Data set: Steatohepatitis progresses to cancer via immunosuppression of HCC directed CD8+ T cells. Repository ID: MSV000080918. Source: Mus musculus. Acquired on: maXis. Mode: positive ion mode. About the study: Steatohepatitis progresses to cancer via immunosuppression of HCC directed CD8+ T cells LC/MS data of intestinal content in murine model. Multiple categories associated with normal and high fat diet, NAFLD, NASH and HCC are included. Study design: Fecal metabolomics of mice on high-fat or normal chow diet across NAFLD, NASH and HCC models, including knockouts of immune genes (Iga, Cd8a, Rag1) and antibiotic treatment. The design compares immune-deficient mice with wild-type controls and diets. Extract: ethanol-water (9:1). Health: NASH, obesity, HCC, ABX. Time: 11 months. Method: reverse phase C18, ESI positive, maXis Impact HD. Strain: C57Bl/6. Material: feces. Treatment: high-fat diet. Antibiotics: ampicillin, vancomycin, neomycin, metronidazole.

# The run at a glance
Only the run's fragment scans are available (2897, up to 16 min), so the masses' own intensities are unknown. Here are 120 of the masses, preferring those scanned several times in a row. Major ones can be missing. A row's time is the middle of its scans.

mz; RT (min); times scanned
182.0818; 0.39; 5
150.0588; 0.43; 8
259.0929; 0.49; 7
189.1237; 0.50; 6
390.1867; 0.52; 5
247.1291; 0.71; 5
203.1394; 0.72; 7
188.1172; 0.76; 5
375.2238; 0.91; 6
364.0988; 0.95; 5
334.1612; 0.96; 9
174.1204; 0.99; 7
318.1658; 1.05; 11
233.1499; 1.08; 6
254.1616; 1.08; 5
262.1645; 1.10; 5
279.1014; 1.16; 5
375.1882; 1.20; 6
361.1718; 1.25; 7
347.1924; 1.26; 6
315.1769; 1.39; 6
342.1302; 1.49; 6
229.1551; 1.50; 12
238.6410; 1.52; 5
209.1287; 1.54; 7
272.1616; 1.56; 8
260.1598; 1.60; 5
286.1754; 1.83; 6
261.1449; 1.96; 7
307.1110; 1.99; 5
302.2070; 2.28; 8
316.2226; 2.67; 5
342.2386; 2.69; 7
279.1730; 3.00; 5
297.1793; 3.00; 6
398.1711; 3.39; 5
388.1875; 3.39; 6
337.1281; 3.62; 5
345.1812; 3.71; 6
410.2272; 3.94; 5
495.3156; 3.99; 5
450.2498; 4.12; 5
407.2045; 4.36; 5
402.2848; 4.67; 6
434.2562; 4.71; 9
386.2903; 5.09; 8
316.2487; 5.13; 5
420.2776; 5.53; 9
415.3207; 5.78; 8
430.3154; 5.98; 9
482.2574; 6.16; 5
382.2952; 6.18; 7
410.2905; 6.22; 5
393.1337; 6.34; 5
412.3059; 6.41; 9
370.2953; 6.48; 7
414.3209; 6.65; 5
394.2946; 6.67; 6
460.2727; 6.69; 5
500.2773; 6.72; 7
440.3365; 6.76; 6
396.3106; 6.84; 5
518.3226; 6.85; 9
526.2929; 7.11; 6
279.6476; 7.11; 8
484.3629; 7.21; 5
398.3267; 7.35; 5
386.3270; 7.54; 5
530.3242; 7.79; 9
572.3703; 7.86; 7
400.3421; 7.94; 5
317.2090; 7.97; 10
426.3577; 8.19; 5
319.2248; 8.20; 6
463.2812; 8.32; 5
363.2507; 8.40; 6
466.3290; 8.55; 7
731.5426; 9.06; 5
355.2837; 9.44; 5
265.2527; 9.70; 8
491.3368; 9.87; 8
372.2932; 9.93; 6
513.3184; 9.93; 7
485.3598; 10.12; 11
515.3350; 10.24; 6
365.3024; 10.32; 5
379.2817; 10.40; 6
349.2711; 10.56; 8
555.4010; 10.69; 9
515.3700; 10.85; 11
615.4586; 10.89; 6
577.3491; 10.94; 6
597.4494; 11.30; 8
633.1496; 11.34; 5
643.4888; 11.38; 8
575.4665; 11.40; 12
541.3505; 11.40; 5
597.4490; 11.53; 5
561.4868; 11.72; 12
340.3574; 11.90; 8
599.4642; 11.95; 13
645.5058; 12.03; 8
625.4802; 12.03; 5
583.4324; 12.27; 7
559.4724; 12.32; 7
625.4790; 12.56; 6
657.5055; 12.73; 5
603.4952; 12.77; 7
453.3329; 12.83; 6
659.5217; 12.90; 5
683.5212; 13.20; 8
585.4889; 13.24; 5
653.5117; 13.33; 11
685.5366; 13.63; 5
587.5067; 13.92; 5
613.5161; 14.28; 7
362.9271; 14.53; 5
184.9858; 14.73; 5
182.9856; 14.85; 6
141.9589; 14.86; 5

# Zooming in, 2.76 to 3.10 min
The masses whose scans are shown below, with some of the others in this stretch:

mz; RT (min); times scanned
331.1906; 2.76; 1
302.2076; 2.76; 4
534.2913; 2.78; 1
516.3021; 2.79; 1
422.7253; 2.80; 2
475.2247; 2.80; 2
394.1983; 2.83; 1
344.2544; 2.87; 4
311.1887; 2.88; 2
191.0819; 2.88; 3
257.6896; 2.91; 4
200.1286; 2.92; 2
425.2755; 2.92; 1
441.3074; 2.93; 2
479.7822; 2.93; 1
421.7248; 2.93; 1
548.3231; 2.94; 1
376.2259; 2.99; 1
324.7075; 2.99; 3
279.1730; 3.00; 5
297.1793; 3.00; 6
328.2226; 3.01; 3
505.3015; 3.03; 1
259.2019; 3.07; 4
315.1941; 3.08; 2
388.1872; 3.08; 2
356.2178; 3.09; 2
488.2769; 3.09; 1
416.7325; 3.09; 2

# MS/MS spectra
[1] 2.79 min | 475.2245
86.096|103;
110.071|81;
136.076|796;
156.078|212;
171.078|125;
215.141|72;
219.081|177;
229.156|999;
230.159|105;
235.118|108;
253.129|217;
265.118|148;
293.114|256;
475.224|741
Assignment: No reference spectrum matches. No confident formula. By mass alone: 136.076 C8H10NO+. Commonly read as 136.076 (tyrosine immonium), though other structures fit.

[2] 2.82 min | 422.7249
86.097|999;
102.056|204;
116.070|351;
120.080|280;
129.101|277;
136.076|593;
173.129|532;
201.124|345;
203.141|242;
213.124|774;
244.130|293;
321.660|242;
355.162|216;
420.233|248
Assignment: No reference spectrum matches. No confident formula. By mass alone: 136.076 C8H10NO+, 116.070 C5H10NO2+. Commonly read as 136.076 (tyrosine immonium), though other structures fit.

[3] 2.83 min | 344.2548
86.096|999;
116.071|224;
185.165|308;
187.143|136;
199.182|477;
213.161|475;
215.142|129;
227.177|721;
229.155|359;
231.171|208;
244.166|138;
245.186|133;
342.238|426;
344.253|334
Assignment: Tentatively Leu-Ile-Val, CCC(C)C(NC(=O)C(N)CC(C)C)C(=O)NC(C(=O)O)C(C)C or a related isomer (C17H33N3O4, [M+H]+). Estimated probability 0.51.
Peak formulas, by exact mass: 86.096: C5H12N+; 116.071: C5H10NO2+; 185.165: C10H21N2O+; 215.142: C15H19O+; 229.155: C11H21N2O3+; 231.171: C11H23N2O3+; 244.166: C11H22N3O3+; 245.186: C12H25N2O3+ (loss of C5H9NO); 344.253: C17H34N3O4+ (precursor)

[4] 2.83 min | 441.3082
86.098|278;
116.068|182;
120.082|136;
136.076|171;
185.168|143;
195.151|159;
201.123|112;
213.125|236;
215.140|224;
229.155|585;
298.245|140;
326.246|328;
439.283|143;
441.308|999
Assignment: Ion C22H41N4O5+, likely [M+H]+ of C22H40N4O5; structure open. Estimated probability 0.89.
Peak formulas, by exact mass: 120.082: C8H10N+; 136.076: C8H10NO+; 201.123: C9H17N2O3+; 215.140: C10H19N2O3+; 229.155: C11H21N2O3+; 441.308: C22H41N4O5+ (precursor)

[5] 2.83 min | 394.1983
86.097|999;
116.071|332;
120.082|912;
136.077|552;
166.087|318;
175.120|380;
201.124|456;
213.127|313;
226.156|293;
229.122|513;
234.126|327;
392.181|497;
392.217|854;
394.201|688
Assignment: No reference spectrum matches. No confident formula. By mass alone: 116.071 C5H10NO2+, 86.097 C5H12N+. Commonly read as 86.097 (leucine or isoleucine immonium), though other structures fit.

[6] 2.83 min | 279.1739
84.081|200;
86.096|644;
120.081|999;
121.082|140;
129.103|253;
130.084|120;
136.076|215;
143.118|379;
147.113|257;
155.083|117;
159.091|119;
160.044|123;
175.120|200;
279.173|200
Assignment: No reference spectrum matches. No confident formula. By mass alone: 147.113 C6H15N2O2+, 143.118 C7H15N2O+, 86.096 C5H12N+. Commonly read as 86.096 (leucine or isoleucine immonium), though other structures fit.

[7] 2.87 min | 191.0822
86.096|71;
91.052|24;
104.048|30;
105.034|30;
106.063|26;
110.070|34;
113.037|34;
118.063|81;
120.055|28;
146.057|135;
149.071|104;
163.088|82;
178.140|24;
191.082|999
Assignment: Ion formula probably C10H11N2O2+. This scan alone may not settle the call.

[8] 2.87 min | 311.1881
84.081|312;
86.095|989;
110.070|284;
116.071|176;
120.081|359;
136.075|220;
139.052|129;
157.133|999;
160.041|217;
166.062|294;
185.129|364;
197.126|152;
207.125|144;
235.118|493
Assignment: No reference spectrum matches. No confident formula. By mass alone: 157.133 C8H17N2O+, 120.081 C8H10N+. Commonly read as 120.081 (phenylalanine immonium), though other structures fit.

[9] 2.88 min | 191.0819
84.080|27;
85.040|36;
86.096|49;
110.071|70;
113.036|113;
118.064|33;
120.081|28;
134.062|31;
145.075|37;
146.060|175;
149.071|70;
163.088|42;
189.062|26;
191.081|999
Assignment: Ion formula probably C10H11N2O2+.

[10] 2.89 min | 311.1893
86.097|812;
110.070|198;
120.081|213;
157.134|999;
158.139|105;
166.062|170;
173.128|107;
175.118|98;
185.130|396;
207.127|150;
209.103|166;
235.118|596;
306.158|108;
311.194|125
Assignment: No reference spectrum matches. No confident formula. By mass alone: 157.134 C8H17N2O+, 86.097 C5H12N+. Commonly read as 86.097 (leucine or isoleucine immonium), though other structures fit.

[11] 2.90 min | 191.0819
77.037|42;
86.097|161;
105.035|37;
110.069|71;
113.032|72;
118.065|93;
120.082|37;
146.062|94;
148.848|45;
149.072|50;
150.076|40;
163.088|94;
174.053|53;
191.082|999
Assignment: Ion formula probably C10H11N2O2+. This scan alone may not settle the call.

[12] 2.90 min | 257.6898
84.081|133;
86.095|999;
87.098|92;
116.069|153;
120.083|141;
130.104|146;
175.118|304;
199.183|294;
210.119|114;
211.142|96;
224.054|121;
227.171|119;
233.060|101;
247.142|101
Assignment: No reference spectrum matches. No confident formula.

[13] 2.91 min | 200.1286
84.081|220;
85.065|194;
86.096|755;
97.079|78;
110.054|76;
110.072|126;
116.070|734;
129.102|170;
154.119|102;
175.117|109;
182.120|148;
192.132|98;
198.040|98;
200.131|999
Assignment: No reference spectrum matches. No confident formula. By mass alone: 129.102 C6H13N2O+, 85.065 C5H9O+, 84.081 C5H10N+. Commonly read as 84.081 (lysine or pipecolate immonium), though other structures fit.

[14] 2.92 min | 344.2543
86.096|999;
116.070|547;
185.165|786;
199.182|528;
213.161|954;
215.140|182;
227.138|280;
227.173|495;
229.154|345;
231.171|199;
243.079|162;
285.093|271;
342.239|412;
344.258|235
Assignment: Ion formula probably C17H34N3O4+. Estimated probability 0.79.
Peak formulas, by exact mass: 86.096: C5H12N+; 116.070: C5H10NO2+; 185.165: C10H21N2O+; 199.182: C11H23N2O+; 213.161: C11H21N2O2+; 215.140: C10H19N2O3+; 229.154: C11H21N2O3+; 231.171: C11H23N2O3+; 344.258: C17H34N3O4+ (precursor)
Candidates for C17H33N3O4 [M+H]+, with the chance of each: Ile-Ile-Val, CCC(C)C(N)C(=O)NC(C(=O)NC(C(=O)O)C(C)C)C(C)CC: 0.15; Leu-Val-Ile, CCC(C)C(NC(=O)C(NC(=O)C(N)CC(C)C)C(C)C)C(=O)O: 0.07; Ile-Leu-Val, CCC(C)C(N)C(=O)NC(CC(C)C)C(=O)NC(C(=O)O)C(C)C: 0.06; Leu-Ile-Val, CCC(C)C(NC(=O)C(N)CC(C)C)C(=O)NC(C(=O)O)C(C)C: 0.04; other: 0.68

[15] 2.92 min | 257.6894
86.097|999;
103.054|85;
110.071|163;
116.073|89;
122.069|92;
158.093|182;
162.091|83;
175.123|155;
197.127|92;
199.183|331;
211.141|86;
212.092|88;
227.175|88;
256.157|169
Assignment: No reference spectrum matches. No confident formula.

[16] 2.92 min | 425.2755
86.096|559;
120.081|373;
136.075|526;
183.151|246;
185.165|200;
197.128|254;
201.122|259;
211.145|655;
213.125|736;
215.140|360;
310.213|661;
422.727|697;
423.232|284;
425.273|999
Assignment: Ion C21H37N4O5+, likely [M+H]+ of C21H36N4O5; structure open.

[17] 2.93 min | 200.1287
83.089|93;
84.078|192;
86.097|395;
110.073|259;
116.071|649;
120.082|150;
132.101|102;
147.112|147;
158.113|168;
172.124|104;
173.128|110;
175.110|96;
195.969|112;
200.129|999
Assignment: Ion formula C10H18NO3+; adduct and structure open. This scan alone may not settle the call.

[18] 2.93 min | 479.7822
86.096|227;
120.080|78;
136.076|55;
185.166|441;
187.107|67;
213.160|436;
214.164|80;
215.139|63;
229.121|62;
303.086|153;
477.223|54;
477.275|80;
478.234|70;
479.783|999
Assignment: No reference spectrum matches. No confident formula. By mass alone: 120.080 C8H10N+, 86.096 C5H12N+. Commonly read as 120.080 (phenylalanine immonium), 86.096 (leucine or isoleucine immonium), though other structures fit.

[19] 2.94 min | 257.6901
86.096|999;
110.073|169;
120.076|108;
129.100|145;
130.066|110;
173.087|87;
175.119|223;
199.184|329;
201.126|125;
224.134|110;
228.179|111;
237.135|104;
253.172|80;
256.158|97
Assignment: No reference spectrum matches. No confident formula.

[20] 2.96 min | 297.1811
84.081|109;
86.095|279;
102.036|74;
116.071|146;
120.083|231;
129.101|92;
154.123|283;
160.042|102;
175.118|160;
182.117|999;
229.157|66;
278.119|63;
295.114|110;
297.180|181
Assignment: Ion C15H25N2O4+, likely [M+H]+ of C15H24N2O4; structure open. This scan alone may not settle the call. Estimated probability 0.80.
Peak formulas, by exact mass: 84.081: C5H10N+; 116.071: C5H10NO2+; 129.101: C6H13N2O+; 154.123: C9H16NO+; 182.117: C10H16NO2+; 297.180: C15H25N2O4+ (precursor)

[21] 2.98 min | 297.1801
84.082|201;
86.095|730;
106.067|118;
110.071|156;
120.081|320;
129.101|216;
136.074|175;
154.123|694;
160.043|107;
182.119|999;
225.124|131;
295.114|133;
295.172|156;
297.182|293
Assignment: Ion formula probably C15H25N2O4+. This scan alone may not settle the call.

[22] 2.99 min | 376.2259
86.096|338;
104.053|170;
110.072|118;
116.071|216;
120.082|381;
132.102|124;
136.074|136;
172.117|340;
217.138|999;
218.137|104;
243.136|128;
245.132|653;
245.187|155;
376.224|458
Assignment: Ion formula probably C17H34N3O4S+. The call may need more than this one scan. Estimated probability 0.55.
Peak formulas, by exact mass: 86.096: C5H12N+; 104.053: C4H10NS+; 110.072: C5H8N3+; 116.071: C5H10NO2+; 120.082: C8H10N+; 132.102: C6H14NO2+; 217.138: C10H21N2OS+; 245.132: C11H21N2O2S+; 245.187: C12H25N2O3+; 376.224: C17H34N3O4S+ (precursor)

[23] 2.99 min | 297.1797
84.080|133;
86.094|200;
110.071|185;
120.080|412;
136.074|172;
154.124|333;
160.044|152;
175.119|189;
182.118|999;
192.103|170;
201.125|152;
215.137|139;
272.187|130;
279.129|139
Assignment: Ion formula probably C15H25N2O4+. This scan alone may not settle the call. Estimated probability 0.75.
Peak formulas, by exact mass: 84.080: C5H10N+; 154.124: C9H16NO+; 182.118: C10H16NO2+

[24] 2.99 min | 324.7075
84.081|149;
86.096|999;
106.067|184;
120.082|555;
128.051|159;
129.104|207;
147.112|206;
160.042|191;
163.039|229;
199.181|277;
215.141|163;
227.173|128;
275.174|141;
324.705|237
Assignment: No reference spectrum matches. No confident formula. By mass alone: 86.096 C5H12N+, 84.081 C5H10N+. Commonly read as 86.096 (leucine or isoleucine immonium), though other structures fit.

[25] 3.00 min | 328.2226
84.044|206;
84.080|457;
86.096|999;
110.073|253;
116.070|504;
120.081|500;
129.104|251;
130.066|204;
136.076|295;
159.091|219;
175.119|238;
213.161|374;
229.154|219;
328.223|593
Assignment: Ion formula C16H30N3O4+; adduct and structure open. This scan alone may not settle the call.

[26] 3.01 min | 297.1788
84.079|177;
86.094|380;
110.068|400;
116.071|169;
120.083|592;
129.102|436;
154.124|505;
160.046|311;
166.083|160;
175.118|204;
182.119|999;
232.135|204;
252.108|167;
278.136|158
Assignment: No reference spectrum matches. No confident formula. By mass alone: 129.102 C6H13N2O+.

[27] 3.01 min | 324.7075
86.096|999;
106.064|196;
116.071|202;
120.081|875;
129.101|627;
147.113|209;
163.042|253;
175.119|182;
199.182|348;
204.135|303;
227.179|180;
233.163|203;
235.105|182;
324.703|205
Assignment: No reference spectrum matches. No confident formula. By mass alone: 120.081 C8H10N+, 116.071 C5H10NO2+, 86.096 C5H12N+. Commonly read as 120.081 (phenylalanine immonium), 86.096 (leucine or isoleucine immonium), though other structures fit.

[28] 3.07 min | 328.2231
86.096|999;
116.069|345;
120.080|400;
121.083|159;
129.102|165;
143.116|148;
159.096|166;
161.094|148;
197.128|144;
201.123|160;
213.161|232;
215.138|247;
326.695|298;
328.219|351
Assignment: Ion formula probably C16H30N3O4+. This scan alone may not settle the call.

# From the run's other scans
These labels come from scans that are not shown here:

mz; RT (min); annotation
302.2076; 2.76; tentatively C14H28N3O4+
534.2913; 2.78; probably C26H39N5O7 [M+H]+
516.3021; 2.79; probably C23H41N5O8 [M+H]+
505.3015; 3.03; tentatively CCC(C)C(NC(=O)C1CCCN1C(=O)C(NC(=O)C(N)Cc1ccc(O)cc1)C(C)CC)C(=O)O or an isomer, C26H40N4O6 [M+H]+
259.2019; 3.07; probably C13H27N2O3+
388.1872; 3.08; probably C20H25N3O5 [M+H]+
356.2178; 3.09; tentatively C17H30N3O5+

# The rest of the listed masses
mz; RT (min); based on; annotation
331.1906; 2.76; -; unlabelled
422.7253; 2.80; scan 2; unlabelled
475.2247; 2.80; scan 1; unlabelled
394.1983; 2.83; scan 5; unlabelled
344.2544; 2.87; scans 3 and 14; tentatively Leu-Ile-Val or an isomer, C17H33N3O4 [M+H]+
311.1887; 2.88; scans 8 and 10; unlabelled
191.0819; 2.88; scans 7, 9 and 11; tentatively C10H11N2O2+
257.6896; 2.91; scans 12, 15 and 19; unlabelled
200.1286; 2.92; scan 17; probably C10H18NO3+
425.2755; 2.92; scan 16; probably C21H36N4O5 [M+H]+
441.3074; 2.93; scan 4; probably C22H40N4O5 [M+H]+
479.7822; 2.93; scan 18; unlabelled
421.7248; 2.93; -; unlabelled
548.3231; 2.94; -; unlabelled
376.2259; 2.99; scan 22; tentatively C17H34N3O4S+
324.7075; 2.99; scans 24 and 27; unlabelled
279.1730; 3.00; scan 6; unlabelled
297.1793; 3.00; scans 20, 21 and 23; probably C15H24N2O4 [M+H]+
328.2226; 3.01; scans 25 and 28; probably C16H30N3O4+
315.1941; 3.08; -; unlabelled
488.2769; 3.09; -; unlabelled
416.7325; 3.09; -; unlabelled